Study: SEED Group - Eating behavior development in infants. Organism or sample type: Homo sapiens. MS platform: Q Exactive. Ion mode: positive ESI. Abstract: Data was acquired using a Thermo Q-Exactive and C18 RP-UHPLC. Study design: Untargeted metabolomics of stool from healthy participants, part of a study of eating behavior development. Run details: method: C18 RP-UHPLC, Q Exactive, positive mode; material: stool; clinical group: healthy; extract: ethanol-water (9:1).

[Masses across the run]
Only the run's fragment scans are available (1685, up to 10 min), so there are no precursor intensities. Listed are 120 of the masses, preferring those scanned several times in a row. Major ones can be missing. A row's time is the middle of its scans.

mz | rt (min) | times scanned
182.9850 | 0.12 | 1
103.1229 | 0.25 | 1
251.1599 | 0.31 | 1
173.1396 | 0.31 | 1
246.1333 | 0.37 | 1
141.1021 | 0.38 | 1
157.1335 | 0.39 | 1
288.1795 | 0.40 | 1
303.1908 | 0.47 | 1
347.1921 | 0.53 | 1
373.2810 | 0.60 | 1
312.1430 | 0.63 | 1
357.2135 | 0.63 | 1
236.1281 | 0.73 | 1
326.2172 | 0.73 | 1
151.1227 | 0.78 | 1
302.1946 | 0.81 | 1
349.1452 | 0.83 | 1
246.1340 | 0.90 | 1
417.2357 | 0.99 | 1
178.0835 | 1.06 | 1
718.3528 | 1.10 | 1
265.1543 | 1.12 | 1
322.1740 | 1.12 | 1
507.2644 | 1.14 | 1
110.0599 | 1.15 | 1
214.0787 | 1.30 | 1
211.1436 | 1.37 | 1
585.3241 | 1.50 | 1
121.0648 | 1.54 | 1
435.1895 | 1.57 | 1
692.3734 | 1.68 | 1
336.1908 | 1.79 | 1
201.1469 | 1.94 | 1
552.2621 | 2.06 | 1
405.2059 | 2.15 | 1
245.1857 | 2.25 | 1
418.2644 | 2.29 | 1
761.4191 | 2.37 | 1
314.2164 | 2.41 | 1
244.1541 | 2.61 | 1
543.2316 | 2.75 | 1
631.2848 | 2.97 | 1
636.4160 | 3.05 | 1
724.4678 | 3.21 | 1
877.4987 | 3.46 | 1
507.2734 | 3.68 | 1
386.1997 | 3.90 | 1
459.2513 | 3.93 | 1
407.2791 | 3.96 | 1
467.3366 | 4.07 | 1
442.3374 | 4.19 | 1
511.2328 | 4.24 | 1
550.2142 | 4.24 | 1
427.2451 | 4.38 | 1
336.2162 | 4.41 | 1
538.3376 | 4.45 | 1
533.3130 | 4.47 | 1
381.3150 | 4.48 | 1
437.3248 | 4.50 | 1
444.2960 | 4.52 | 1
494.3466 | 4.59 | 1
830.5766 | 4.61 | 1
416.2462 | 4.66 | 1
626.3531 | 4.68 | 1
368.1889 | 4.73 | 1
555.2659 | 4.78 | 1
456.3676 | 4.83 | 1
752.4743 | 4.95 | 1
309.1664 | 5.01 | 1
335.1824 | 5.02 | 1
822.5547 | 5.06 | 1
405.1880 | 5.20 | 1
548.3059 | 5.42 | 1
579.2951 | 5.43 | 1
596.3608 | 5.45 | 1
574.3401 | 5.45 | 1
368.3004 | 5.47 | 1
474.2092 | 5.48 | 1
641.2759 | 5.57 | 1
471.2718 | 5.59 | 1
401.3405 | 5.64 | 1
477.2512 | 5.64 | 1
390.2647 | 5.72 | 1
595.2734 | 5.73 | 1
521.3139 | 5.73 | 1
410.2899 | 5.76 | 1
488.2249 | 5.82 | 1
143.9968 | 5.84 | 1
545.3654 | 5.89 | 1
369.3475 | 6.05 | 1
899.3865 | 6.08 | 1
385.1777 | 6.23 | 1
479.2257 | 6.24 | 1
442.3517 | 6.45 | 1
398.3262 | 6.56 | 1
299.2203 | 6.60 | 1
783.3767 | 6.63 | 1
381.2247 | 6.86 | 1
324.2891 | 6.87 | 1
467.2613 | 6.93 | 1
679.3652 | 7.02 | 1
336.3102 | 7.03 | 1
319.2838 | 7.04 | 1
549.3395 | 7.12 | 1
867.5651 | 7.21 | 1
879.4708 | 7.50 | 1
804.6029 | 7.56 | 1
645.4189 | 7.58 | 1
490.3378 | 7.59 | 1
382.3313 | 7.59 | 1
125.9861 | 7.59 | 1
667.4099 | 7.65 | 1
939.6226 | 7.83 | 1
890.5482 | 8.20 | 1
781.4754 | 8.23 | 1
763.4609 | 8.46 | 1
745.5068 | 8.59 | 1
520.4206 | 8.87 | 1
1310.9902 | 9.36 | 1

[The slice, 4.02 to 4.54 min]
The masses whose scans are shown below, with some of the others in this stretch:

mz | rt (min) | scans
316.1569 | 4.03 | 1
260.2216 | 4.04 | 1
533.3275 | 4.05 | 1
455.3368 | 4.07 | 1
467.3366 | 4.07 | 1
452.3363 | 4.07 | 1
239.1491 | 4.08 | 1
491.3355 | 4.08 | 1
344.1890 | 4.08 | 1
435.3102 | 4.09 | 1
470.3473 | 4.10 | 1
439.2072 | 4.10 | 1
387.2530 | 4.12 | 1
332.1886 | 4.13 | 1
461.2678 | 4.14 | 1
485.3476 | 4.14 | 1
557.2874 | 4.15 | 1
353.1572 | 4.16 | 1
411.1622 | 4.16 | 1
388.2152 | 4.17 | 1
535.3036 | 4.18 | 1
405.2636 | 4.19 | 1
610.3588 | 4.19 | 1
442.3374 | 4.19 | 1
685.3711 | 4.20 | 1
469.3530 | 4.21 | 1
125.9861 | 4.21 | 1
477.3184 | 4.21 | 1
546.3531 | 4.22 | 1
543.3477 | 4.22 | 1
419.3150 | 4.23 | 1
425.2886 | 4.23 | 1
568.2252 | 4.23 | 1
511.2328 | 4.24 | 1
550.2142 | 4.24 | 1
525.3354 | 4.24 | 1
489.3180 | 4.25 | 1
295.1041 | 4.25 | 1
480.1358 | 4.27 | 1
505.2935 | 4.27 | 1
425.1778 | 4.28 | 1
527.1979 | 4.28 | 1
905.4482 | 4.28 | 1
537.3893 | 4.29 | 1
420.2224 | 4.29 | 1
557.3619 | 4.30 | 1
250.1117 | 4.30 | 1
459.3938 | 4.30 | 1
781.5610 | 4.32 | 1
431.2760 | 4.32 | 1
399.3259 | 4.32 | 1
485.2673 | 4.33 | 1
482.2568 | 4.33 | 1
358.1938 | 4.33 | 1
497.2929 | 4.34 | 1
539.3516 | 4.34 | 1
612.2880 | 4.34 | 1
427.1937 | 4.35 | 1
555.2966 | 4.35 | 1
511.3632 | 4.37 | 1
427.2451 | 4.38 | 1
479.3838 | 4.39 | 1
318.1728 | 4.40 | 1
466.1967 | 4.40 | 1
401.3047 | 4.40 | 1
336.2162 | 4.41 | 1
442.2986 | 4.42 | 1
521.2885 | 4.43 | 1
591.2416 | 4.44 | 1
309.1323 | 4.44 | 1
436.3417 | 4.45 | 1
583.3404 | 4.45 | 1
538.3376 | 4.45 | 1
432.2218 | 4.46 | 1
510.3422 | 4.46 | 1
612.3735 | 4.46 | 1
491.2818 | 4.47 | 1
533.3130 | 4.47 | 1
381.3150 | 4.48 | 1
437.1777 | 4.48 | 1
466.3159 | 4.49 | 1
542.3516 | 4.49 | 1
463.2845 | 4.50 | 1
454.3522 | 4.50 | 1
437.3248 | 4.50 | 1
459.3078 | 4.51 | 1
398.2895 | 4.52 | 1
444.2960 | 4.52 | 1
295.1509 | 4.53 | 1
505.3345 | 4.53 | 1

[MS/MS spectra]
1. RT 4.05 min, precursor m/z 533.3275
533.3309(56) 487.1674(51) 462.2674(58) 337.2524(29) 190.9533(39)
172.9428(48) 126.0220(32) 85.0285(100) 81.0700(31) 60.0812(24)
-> Low-mass fragments fit 85.0285 C4H5O2+, 81.0700 C6H9+, 60.0812 C3H10N+. Possible markers: 85.0285 (the acylcarnitine marker). No formula scored well. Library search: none.

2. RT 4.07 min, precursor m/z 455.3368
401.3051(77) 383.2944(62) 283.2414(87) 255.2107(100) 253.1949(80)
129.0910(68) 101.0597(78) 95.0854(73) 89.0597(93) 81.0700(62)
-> Neutral losses: 3 H2O to 401.3051. Low-mass fragments fit 129.0910 C7H13O2+, 101.0597 C5H9O2+, 95.0854 C7H11+, 89.0597 C4H9O2+, 81.0700 C6H9+. Possible markers: 89.0597 (polyethylene glycol unit). No formula scored well. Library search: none.

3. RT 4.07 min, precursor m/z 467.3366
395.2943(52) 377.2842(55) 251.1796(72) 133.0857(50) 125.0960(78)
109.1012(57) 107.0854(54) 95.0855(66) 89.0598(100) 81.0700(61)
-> Low-mass fragments fit 133.0857 C6H13O3+, 125.0960 C8H13O+, 109.1012 C8H13+, 107.0854 C8H11+, 95.0855 C7H11+, 89.0598 C4H9O2+, 81.0700 C6H9+. Possible markers: 133.0857 (polyethylene glycol unit), 89.0598 (polyethylene glycol unit). No formula scored well. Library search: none.

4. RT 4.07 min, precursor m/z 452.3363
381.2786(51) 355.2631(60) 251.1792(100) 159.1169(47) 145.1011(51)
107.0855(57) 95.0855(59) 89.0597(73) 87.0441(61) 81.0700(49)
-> The ion is C26H46NO5+. Estimated probability 0.98.
Candidates, with the chance of each:
  CC(CC=CCC(=O)O)C1CCC2C3C(O)CC4CC(O)CCC4(C)C3CC(O)C12C as [M+NH4]+, p=7%
  CC(CCC(=O)OCCN)C1CCC2C3C(O)CC4CC(O)CCC4(C)C3CC(O)C12C as [M+H]+, p=6%
  CC(C(=O)OCC(C)(C)N)C1CCC2C3C(O)CC4CC(O)CCC4(C)C3CC(O)C12C as [M+H]+, p=5%
  something else, p=82%
Peak formulas, by exact mass:
  81.0700 C6H9+
  87.0441 C4H7O2+
  95.0855 C7H11+
  107.0855 C8H11+
  145.1011 C11H13+
  159.1169 C12H15+
  355.2631 C24H35O2+
  381.2786 C26H37O2+

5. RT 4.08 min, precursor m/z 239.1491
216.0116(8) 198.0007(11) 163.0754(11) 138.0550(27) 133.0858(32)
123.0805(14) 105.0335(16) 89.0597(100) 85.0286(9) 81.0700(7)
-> [M+H]+ of C10H22O6; best candidate, uncertain: pentaethylene glycol, OCCOCCOCCOCCOCCO. A better scan would help confirm this. Estimated probability 0.59.
Candidates for C10H22O6 [M+H]+, with the chance of each:
  pentaethylene glycol, OCCOCCOCCOCCOCCO, p=59%
  something else, p=41%
Peak formulas, by exact mass:
  81.0700 C6H9+
  85.0286 C4H5O2+
  89.0597 C4H9O2+
  105.0335 C7H5O+
  123.0805 C8H11O+
  133.0858 C6H13O3+

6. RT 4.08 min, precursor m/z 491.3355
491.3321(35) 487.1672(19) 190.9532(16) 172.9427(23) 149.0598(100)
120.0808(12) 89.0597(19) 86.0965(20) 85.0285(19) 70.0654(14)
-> Low-mass fragments fit 120.0808 C8H10N+, 89.0597 C4H9O2+, 86.0965 C5H12N+, 85.0285 C4H5O2+, 70.0654 C4H8N+. Possible markers: 89.0597 (polyethylene glycol unit), 86.0965 (leucine or isoleucine immonium). No formula scored well. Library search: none.

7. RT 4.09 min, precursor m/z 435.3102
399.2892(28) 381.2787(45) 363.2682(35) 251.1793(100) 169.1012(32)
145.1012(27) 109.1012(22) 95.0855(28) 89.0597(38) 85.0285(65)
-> Best ion formula, uncertain: C26H43O5+. Estimated probability 0.82.
Peak formulas, by exact mass:
  85.0285 C4H5O2+
  95.0855 C7H11+
  109.1012 C8H13+
  145.1012 C11H13+
  169.1012 C13H13+
  363.2682 C26H35O+
  381.2787 C26H37O2+
  399.2892 C26H39O3+

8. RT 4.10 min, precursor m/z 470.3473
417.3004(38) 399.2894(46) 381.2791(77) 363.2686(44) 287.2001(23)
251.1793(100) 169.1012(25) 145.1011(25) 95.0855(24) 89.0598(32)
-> Ion C26H48NO6+, likely [M+NH4]+ of C26H44O6; structure open. Estimated probability 0.94. Likely class: Steroids and steroid derivatives.
Candidates for C26H44O6 [M+NH4]+, with the chance of each:
  CCC1C(O)C2C(CC(O)C3(C)C2CC(O)C3C(C)CCC(=O)O)C2(C)CCC(O)CC12, p=9%
  CC(C=CC(C)C1CC(O)C2C1(C)CCC1C3(C)CCC(O)C(O)C3C(O)CC12O)CO, p=3%
  something else, p=88%
Peak formulas, by exact mass:
  95.0855 C7H11+
  145.1011 C11H13+
  169.1012 C13H13+
  251.1793 C19H23+
  381.2791 C26H37O2+
  399.2894 C26H39O3+
  417.3004 C26H41O4+

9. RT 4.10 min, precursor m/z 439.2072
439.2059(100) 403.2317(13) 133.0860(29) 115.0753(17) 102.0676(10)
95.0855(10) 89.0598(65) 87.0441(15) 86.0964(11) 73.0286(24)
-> Candidate ion formulas, none certain: C21H31N2O8+, score 0.58. Under C21H31N2O8+: assigned ions: 133.0860 C6H13O3+, 115.0753 C6H11O2+, 95.0855 C7H11+, 89.0598 C4H9O2+, 87.0441 C4H7O2+, 86.0964 C5H12N+, 73.0286 C3H5O2+. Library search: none.

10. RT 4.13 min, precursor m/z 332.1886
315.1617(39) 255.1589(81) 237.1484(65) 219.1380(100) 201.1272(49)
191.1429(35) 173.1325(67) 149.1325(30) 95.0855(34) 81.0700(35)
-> The ion is C16H30NO4S+. Estimated probability 0.90.
Peak formulas, by exact mass:
  81.0700 C6H9+
  95.0855 C7H11+
  149.1325 C11H17+
  173.1325 C13H17+
  191.1429 C13H19O+
  201.1272 C14H17O+
  219.1380 C14H19O2+
  237.1484 C14H21O3+
  255.1589 C14H23O4+
  315.1617 C16H27O4S+

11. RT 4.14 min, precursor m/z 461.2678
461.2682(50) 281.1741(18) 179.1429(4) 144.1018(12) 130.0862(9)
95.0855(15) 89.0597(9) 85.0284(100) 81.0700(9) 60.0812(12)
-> Candidate ion formulas, none certain: C22H41N2O6S+, score 0.56. Under C22H41N2O6S+: fragment formulas: 281.1741 C16H25O4+, 179.1429 C12H19O+, 144.1018 C7H14NO2+, 130.0862 C6H12NO2+, 95.0855 C7H11+, 85.0284 C4H5O2+, 81.0700 C6H9+, 60.0812 C3H10N+. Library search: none.

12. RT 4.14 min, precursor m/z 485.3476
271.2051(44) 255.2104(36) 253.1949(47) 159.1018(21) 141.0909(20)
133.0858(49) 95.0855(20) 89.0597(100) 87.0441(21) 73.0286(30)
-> Low-mass fragments fit 159.1018 C8H15O3+, 141.0909 C8H13O2+, 133.0858 C6H13O3+, 95.0855 C7H11+, 89.0597 C4H9O2+, 87.0441 C4H7O2+, 73.0286 C3H5O2+. Possible markers: 133.0858 (polyethylene glycol unit), 89.0597 (polyethylene glycol unit). Candidate ion formulas, none certain: C27H49O7+, score 0.39. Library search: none.

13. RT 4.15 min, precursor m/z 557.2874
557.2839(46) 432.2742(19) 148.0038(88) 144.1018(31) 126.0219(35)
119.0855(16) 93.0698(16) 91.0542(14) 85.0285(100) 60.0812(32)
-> Low-mass fragments fit 144.1018 C7H14NO2+, 119.0855 C9H11+, 93.0698 C7H9+, 91.0542 C7H7+, 85.0285 C4H5O2+, 60.0812 C3H10N+. Possible markers: 85.0285 (the acylcarnitine marker). No formula scored well. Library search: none.

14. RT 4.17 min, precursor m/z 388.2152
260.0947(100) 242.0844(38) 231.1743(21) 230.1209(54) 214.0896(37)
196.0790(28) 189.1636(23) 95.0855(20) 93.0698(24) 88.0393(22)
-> Best ion formula, uncertain: C19H34NO5S+. A better scan would help confirm this. Estimated probability 0.83.
Peak formulas, by exact mass:
  88.0393 C3H6NO2+
  93.0698 C7H9+
  95.0855 C7H11+
  189.1636 C14H21+
  196.0790 C10H14NOS+
  214.0896 C10H16NO2S+
  230.1209 C11H20NO2S+
  231.1743 C16H23O+
  242.0844 C11H16NO3S+
  260.0947 C11H18NO4S+

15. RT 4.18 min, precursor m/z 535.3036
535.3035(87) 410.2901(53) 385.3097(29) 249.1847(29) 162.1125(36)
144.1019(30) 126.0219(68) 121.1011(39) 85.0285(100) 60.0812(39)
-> Ion C25H47N2O8S+, likely [M+H]+ of C25H46N2O8S; structure open. Estimated probability 0.82.
Candidates for C25H46N2O8S [M+H]+, with the chance of each:
  C[N+](C)(C)CC(CC(=O)[O-])OC(=O)CCCCCCCC=CCCCCCC(=O)NCCS(=O)(=O)O (in silico), p=18%
  something else, p=82%
Peak formulas, by exact mass:
  60.0812 C3H10N+
  85.0285 C4H5O2+
  126.0219 C2H8NO3S+
  144.1019 C7H14NO2+
  162.1125 C7H16NO3+
  249.1847 C16H25O2+
  410.2901 C23H40NO5+
  535.3035 C25H47N2O8S+ precursor

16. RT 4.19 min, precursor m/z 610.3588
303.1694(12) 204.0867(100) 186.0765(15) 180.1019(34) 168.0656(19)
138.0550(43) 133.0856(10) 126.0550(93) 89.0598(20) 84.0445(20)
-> Best ion formula, uncertain: C32H52NO10+. Estimated probability 0.55.
Peak formulas, by exact mass:
  84.0445 C4H6NO+
  89.0598 C4H9O2+
  126.0550 C6H8NO2+
  133.0856 C6H13O3+
  138.0550 C7H8NO2+
  168.0656 C8H10NO3+
  180.1019 C10H14NO2+
  186.0765 C8H12NO4+
  204.0867 C8H14NO5+

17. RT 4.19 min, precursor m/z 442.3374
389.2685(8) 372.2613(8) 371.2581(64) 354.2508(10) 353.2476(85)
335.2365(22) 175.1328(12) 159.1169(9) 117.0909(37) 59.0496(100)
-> The ion is C21H48NO8+. Another ion of the same compound would help confirm this. Some main peaks are unassigned, so the spectrum may be mixed.

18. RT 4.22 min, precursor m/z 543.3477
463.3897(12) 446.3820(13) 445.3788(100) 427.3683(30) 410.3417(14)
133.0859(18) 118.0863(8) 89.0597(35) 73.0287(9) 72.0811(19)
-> Low-mass fragments fit 133.0859 C6H13O3+, 118.0863 C5H12NO2+, 89.0597 C4H9O2+, 73.0287 C3H5O2+, 72.0811 C4H10N+. Possible markers: 133.0859 (polyethylene glycol unit), 89.0597 (polyethylene glycol unit). No formula scored well. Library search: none.

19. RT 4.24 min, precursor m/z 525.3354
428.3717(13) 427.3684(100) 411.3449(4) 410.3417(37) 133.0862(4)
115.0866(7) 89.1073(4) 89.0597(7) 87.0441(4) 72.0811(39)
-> Ion C28H49N2O5S+, likely [M+H]+ of C28H48N2O5S; structure open. Estimated probability 0.78.
Peak formulas, by exact mass:
  72.0811 C4H10N+
  89.1073 C4H13N2+
  115.0866 C5H11N2O+
  427.3684 C28H47N2O+

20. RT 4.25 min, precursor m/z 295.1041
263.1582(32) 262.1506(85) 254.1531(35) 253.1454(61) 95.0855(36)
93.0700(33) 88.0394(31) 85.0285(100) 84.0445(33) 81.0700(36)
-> Low-mass fragments fit 95.0855 C7H11+, 93.0700 C7H9+, 88.0394 C3H6NO2+, 85.0285 C4H5O2+, 84.0445 C4H6NO+, 81.0700 C6H9+. Possible markers: 84.0445 (glutamate or glutamine fragment). No formula scored well. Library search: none.

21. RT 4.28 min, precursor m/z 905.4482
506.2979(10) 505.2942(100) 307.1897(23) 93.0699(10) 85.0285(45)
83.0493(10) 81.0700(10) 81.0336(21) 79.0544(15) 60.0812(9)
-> Low-mass fragments fit 93.0699 C7H9+, 85.0285 C4H5O2+, 83.0493 C5H7O+, 81.0700 C6H9+, 81.0336 C5H5O+, 79.0544 C6H7+, 60.0812 C3H10N+. Possible markers: 85.0285 (the acylcarnitine marker). No formula scored well. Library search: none.

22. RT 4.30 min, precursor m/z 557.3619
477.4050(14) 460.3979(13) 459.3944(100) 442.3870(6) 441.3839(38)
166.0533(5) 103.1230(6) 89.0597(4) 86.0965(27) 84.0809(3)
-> Ion C29H53N2O6S+, likely [M+H]+ of C29H52N2O6S; structure open. Estimated probability 0.91. Likely class: Steroids and steroid derivatives.
Candidates for C29H52N2O6S [M+H]+, with the chance of each:
  CC(CCC(=O)NCCCCCN)C1CCC2C3CCC4CC(OS(=O)(=O)O)CCC4(C)C3CC(O)C12C (in silico), p=8%
  CC(CCC(=O)NCCCCCN)C1CCC2C3C(O)CC4CC(OS(=O)(=O)O)CCC4(C)C3CCC12C (in silico), p=7%
  something else, p=85%
Peak formulas, by exact mass:
  86.0965 C5H12N+
  103.1230 C5H15N2+
  166.0533 C5H12NO3S+
  459.3944 C29H51N2O2+
  477.4050 C29H53N2O3+

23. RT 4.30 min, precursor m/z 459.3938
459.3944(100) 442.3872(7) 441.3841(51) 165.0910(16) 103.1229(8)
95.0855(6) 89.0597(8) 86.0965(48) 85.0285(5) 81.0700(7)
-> The ion is C29H51N2O2+. Estimated probability 0.99.
Peak formulas, by exact mass:
  81.0700 C6H9+
  85.0285 C4H5O2+
  86.0965 C5H12N+
  95.0855 C7H11+
  103.1229 C5H15N2+
  165.0910 C10H13O2+
  441.3841 C29H49N2O+
  459.3944 C29H51N2O2+ precursor

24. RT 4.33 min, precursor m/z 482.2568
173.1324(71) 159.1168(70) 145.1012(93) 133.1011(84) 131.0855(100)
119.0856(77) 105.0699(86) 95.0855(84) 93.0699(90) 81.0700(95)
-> Best ion formula, uncertain: C25H40NO6S+. Estimated probability 0.70.
Peak formulas, by exact mass:
  81.0700 C6H9+
  93.0699 C7H9+
  95.0855 C7H11+
  105.0699 C8H9+
  119.0856 C9H11+
  131.0855 C10H11+
  133.1011 C10H13+
  145.1012 C11H13+
  159.1168 C12H15+
  173.1324 C13H17+

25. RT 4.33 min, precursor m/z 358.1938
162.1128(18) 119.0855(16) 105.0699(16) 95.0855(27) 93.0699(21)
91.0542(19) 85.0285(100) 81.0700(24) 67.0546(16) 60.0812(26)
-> Low-mass fragments fit 162.1128 C7H16NO3+, 119.0855 C9H11+, 105.0699 C8H9+, 95.0855 C7H11+, 93.0699 C7H9+, 91.0542 C7H7+, 85.0285 C4H5O2+, 81.0700 C6H9+, 67.0546 C5H7+, 60.0812 C3H10N+. Possible markers: 91.0542 (benzyl or tropylium), 85.0285 (the acylcarnitine marker). No formula scored well. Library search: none.

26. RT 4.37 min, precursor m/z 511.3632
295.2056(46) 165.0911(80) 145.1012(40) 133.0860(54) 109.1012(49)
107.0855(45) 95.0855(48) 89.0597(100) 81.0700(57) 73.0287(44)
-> Best ion formula, uncertain: C29H51O7+. Another ion of the same compound would help confirm this. Estimated probability 0.53.
Peak formulas, by exact mass:
  73.0287 C3H5O2+
  81.0700 C6H9+
  95.0855 C7H11+
  107.0855 C8H11+
  109.1012 C8H13+
  145.1012 C11H13+
  165.0911 C10H13O2+

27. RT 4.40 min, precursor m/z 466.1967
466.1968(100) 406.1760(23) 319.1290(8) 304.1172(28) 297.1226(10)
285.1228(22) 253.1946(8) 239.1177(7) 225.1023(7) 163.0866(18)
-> Ion C25H28N3O6+, likely [M+H]+ of C25H27N3O6; structure open. Estimated probability 0.95.
Candidates for C25H27N3O6 [M+H]+, with the chance of each:
  Uroerythrin, C=CC1=C(C)C(=O)N=C1C=c1[nH]c(=Cc2[nH]c(O)c(C)c2CCC(=O)O)c(CCC(=O)O)c1C, p=29%
  C=CC1=C(C)C(=Cc2[nH]c(C=C3NC(=O)C(C)=C3CCC(=O)O)c(CCC(=O)O)c2C)NC1=O, p=25%
  something else, p=46%
Peak formulas, by exact mass:
  163.0866 C9H11N2O+
  225.1023 C14H13N2O+
  239.1177 C15H15N2O+
  253.1946 C19H25+
  285.1228 C16H17N2O3+
  297.1226 C17H17N2O3+
  304.1172 C16H18NO5+
  319.1290 C16H19N2O5+
  406.1760 C23H24N3O4+
  466.1968 C25H28N3O6+ precursor

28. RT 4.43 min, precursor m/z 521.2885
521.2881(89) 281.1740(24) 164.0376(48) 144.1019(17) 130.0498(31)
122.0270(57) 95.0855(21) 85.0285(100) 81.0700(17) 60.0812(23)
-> Low-mass fragments fit 144.1019 C7H14NO2+, 130.0498 C5H8NO3+, 95.0855 C7H11+, 85.0285 C4H5O2+, 81.0700 C6H9+, 60.0812 C3H10N+. Possible markers: 85.0285 (the acylcarnitine marker). Candidate ion formulas, none certain: C24H45N2O8S+, score 0.32. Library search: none.

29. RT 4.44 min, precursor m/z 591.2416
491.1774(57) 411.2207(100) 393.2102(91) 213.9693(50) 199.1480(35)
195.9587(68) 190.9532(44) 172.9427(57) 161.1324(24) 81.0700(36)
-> Low-mass fragments fit 161.1324 C12H17+, 81.0700 C6H9+. No formula scored well. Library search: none.

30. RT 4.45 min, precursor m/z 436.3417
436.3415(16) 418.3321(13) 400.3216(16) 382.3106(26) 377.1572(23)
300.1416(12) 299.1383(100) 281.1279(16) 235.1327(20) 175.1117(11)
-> Best ion formula, uncertain: C26H46NO4+. Some main peaks are unassigned, so the spectrum may be mixed.

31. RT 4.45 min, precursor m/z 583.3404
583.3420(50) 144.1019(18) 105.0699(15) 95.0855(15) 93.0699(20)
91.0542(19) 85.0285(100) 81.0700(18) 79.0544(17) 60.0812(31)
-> Candidate ion formulas, none certain: C30H51N2O7S+, score 0.62. Under C30H51N2O7S+: fragment formulas: 144.1019 C7H14NO2+, 105.0699 C8H9+, 95.0855 C7H11+, 93.0699 C7H9+, 91.0542 C7H7+, 85.0285 C4H5O2+, 81.0700 C6H9+, 79.0544 C6H7+, 60.0812 C3H10N+. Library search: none.

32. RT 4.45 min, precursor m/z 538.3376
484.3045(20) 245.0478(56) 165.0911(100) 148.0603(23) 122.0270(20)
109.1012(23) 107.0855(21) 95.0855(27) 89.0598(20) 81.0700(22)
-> Likely Glu-CA, CC(CCC(=O)NC(CCC(=O)O)C(=O)O)C1CCC2C3C(O)CC4CC(O)CCC4(C)C3CC(O)C12C or a close isomer (C29H47NO8, [M+H]+). Estimated probability 0.83. Likely class: Steroids and steroid derivatives. A better scan would help confirm this.
Candidates for C29H47NO8 [M+H]+, with the chance of each:
  Glu-CA, CC(CCC(=O)NC(CCC(=O)O)C(=O)O)C1CCC2C3C(O)CC4CC(O)CCC4(C)C3CC(O)C12C, p=19%
  something else, p=81%
Peak formulas, by exact mass:
  81.0700 C6H9+
  95.0855 C7H11+
  107.0855 C8H11+
  109.1012 C8H13+
  148.0603 C5H10NO4+
  165.0911 C10H13O2+
  484.3045 C29H42NO5+

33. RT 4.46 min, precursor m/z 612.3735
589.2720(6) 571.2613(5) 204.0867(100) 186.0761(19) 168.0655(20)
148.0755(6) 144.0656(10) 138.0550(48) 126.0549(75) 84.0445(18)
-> Ion C32H54NO10+, likely [M+H]+ of C32H53NO10; structure open. Estimated probability 0.98.
Candidates for C32H53NO10 [M+H]+, with the chance of each:
  CC(=O)NC1C(OC2CCC3(C)C(C2)C(O)C(O)C2C4CCC(C(C)CCC(=O)O)C4(C)CCC23)OC(CO)C(O)C1O, p=17%
  CC(=O)NC1C(OC2CCC3(C)C(C2)CC(O)C2C3CC(O)C3(C)C(C(C)CCC(=O)O)CCC23)OC(CO)C(O)C1O, p=11%
  CC(=O)NC1C(OC2C(O)C3C4CCC(C(C)CCC(=O)O)C4(C)CCC3C3(C)CCC(O)CC23)OC(CO)C(O)C1O (in silico), p=6%
  something else, p=66%
Peak formulas, by exact mass:
  84.0445 C4H6NO+
  126.0549 C6H8NO2+
  138.0550 C7H8NO2+
  144.0656 C6H10NO3+
  148.0755 C9H10NO+
  168.0655 C8H10NO3+
  186.0761 C8H12NO4+
  204.0867 C8H14NO5+

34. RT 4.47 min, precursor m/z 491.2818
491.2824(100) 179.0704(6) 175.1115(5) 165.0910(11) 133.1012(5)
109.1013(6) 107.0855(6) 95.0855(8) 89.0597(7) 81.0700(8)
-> Low-mass fragments fit 133.1012 C10H13+, 109.1013 C8H13+, 107.0855 C8H11+, 95.0855 C7H11+, 89.0597 C4H9O2+, 81.0700 C6H9+. Possible markers: 89.0597 (polyethylene glycol unit). No formula scored well. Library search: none.

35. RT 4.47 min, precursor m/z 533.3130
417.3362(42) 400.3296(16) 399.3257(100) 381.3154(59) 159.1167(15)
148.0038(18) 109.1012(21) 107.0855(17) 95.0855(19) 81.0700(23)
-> Ion C27H49O8S+, likely [M+H]+ of C27H48O8S; structure open. Estimated probability 0.76. Likely class: Steroids and steroid derivatives.
Peak formulas, by exact mass:
  81.0700 C6H9+
  95.0855 C7H11+
  107.0855 C8H11+
  109.1012 C8H13+
  159.1167 C12H15+

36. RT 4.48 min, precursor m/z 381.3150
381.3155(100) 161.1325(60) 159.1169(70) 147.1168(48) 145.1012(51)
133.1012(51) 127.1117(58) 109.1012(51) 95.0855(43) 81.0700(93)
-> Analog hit: 24-oxocholesterol (LMST01010133) | CC(C)C(=O)CCC(C)C1CCC2C3CC=C4CC(O)CCC4(C)C3CCC12C | [M+H-H2O]+ | delta -2.0157 | -H2. Ion formula C27H41O+. The formula is firmer than the structure.
Peak formulas, by exact mass:
  81.0700 C6H9+
  95.0855 C7H11+
  109.1012 C8H13+
  127.1117 C8H15O+
  133.1012 C10H13+
  145.1012 C11H13+
  147.1168 C11H15+
  159.1169 C12H15+
  161.1325 C12H17+
  381.3155 C27H41O+ precursor

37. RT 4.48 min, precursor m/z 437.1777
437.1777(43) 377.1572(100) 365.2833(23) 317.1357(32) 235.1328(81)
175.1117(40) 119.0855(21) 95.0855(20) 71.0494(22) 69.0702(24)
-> Best ion formula, uncertain: C20H30NaO9+. Estimated probability 0.81.
Peak formulas, by exact mass:
  69.0702 C5H9+
  71.0494 C4H7O+
  95.0855 C7H11+
  119.0855 C9H11+
  175.1117 C12H15O+
  235.1328 C14H19O3+
  317.1357 C16H22NaO5+
  377.1572 C18H26NaO7+
  437.1777 C20H30NaO9+ precursor

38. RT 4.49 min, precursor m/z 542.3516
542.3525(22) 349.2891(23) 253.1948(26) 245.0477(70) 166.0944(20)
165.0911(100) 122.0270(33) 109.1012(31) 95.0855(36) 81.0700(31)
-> Best ion formula, uncertain: C29H52NO6S+. A better scan would help confirm this. Estimated probability 0.61.
Peak formulas, by exact mass:
  81.0700 C6H9+
  95.0855 C7H11+
  109.1012 C8H13+
  122.0270 C3H8NO2S+
  165.0911 C10H13O2+
  245.0477 C10H13O5S+
  253.1948 C19H25+
  349.2891 C26H37+
  542.3525 C29H52NO6S+ precursor

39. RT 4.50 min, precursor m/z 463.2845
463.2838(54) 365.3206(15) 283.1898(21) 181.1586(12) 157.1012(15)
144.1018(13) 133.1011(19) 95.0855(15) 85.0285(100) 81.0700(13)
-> Low-mass fragments fit 157.1012 C12H13+, 144.1018 C7H14NO2+, 133.1011 C10H13+, 95.0855 C7H11+, 85.0285 C4H5O2+, 81.0700 C6H9+. No formula scored well. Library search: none.

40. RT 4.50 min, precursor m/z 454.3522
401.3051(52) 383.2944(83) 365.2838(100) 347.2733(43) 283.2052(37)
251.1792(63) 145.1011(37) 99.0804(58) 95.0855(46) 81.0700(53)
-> Ion C26H48NO5+, likely [M+NH4]+ of C26H44O5; structure open. Estimated probability 0.87.
Peak formulas, by exact mass:
  81.0700 C6H9+
  95.0855 C7H11+
  99.0804 C6H11O+
  145.1011 C11H13+
  365.2838 C26H37O+
  383.2944 C26H39O2+
  401.3051 C26H41O3+

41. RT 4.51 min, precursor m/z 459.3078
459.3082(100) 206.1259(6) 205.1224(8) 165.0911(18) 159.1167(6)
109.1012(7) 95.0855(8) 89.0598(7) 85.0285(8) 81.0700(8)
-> Appears at about the same time as scan 40, and together they fit one molecule, C26H44O5, as [M+NH4]+ there and [M+Na]+ here. So this ion is probably C26H44NaO5+.
Peak formulas, by exact mass:
  81.0700 C6H9+
  85.0285 C4H5O2+
  95.0855 C7H11+
  109.1012 C8H13+
  159.1167 C12H15+
  165.0911 C10H13O2+
  205.1224 C13H17O2+
  459.3082 C26H44NaO5+ precursor

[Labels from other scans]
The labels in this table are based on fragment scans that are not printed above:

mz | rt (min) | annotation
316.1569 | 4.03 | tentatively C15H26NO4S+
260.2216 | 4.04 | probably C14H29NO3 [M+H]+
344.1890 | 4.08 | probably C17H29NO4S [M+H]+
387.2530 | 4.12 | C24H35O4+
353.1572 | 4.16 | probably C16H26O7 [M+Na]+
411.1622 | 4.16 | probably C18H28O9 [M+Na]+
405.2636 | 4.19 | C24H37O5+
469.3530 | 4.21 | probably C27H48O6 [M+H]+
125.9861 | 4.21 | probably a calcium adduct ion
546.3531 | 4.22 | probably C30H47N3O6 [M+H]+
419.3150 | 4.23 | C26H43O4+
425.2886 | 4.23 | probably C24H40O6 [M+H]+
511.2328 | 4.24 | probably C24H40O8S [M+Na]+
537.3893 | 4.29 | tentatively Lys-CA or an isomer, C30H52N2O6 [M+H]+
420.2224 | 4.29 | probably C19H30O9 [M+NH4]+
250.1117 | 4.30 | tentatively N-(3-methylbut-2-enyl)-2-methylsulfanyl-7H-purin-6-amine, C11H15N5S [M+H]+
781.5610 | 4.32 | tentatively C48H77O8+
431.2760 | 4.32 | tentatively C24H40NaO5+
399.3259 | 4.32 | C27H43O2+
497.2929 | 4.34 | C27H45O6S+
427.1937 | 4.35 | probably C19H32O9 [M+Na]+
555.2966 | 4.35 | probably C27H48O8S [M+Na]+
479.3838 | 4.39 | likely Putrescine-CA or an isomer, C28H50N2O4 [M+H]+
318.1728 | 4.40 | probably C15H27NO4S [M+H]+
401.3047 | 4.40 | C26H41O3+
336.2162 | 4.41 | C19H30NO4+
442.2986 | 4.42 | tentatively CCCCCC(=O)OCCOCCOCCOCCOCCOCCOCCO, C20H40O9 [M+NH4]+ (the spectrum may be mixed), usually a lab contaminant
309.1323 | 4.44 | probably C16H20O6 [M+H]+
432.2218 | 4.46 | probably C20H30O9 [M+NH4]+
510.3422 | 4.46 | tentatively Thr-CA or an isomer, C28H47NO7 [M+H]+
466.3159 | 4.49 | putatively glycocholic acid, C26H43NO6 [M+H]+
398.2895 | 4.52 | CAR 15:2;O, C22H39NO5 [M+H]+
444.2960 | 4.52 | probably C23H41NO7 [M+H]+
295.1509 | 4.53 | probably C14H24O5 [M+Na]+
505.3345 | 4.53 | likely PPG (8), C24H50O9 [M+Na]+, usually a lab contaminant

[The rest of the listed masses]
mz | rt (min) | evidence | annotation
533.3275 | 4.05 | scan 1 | not assigned
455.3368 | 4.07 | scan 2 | not assigned
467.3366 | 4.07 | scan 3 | not assigned
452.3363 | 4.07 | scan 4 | C26H46NO5+
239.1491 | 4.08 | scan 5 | tentatively pentaethylene glycol, C10H22O6 [M+H]+, usually a lab contaminant
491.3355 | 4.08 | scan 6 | not assigned
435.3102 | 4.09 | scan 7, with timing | probably [M+H-H2O]+ of the molecule that gives 470.3473 (C26H44O6)
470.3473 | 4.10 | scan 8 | probably C26H44O6 [M+NH4]+
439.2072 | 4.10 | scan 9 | not assigned
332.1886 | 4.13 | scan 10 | C16H30NO4S+
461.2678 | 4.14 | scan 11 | not assigned
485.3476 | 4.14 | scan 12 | not assigned
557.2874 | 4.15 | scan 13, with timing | probably [M+Na]+ of the molecule that gives 535.3036 (C25H46N2O8S)
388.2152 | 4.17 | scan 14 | tentatively C19H34NO5S+
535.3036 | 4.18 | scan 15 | probably C25H46N2O8S [M+H]+
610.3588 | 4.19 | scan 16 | tentatively C32H52NO10+
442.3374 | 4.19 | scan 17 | probably C21H48NO8+ (the spectrum may be mixed)
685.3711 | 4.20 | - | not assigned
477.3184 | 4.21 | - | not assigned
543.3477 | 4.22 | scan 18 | not assigned
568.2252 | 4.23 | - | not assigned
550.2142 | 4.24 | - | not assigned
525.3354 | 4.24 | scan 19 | probably C28H48N2O5S [M+H]+
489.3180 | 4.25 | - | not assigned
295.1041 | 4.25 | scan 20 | not assigned
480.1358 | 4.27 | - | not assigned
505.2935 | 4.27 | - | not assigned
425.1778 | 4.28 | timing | probably [M+Na]+ of the molecule that gives 420.2224 (C19H30O9)
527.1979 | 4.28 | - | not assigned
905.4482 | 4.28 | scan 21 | not assigned
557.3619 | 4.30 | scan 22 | probably C29H52N2O6S [M+H]+
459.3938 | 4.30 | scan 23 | C29H51N2O2+
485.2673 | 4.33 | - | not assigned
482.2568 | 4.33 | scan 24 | tentatively C25H40NO6S+
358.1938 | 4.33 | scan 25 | not assigned
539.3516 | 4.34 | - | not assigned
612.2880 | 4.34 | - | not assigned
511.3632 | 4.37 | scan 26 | tentatively C29H51O7+
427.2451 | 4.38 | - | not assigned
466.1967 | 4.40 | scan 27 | probably C25H27N3O6 [M+H]+
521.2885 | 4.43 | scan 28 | not assigned
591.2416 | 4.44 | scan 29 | not assigned
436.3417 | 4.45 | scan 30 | tentatively C26H46NO4+ (the spectrum may be mixed)
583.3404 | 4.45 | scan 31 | not assigned
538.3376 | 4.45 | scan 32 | likely Glu-CA or an isomer, C29H47NO8 [M+H]+
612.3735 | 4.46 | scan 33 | probably C32H53NO10 [M+H]+
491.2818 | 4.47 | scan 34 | not assigned
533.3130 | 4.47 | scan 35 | probably C27H48O8S [M+H]+
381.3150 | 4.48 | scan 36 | C27H41O+
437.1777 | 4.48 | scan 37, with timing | probably [M+Na]+ of the molecule that gives 432.2218 (C20H30O9)
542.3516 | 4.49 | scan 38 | tentatively C29H52NO6S+
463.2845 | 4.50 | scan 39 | not assigned
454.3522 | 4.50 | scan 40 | probably C26H44O5 [M+NH4]+
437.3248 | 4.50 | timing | probably [M+H]+ of the molecule that gives 454.3522 (C26H44O5)
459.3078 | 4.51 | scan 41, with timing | probably [M+Na]+ of the molecule that gives 454.3522 (C26H44O5)

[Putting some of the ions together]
- At 4.10 min, 2 masses probably come from one molecule, C26H44O6: 470.3473 [M+NH4]+ and 435.3102 [M+H-H2O]+.
- At 4.18 min, 2 masses probably come from one molecule, C25H46N2O8S: 535.3036 [M+H]+ and 557.2874 [M+Na]+.
- At 4.29 min, 2 masses probably come from one molecule, C19H30O9: 420.2224 [M+NH4]+ and 425.1778 [M+Na]+.
- At 4.46 min, 2 masses probably come from one molecule, C20H30O9: 432.2218 [M+NH4]+ and 437.1777 [M+Na]+.
- At 4.50 min, 3 masses probably come from one molecule, C26H44O5: 454.3522 [M+NH4]+, 437.3248 [M+H]+ and 459.3078 [M+Na]+.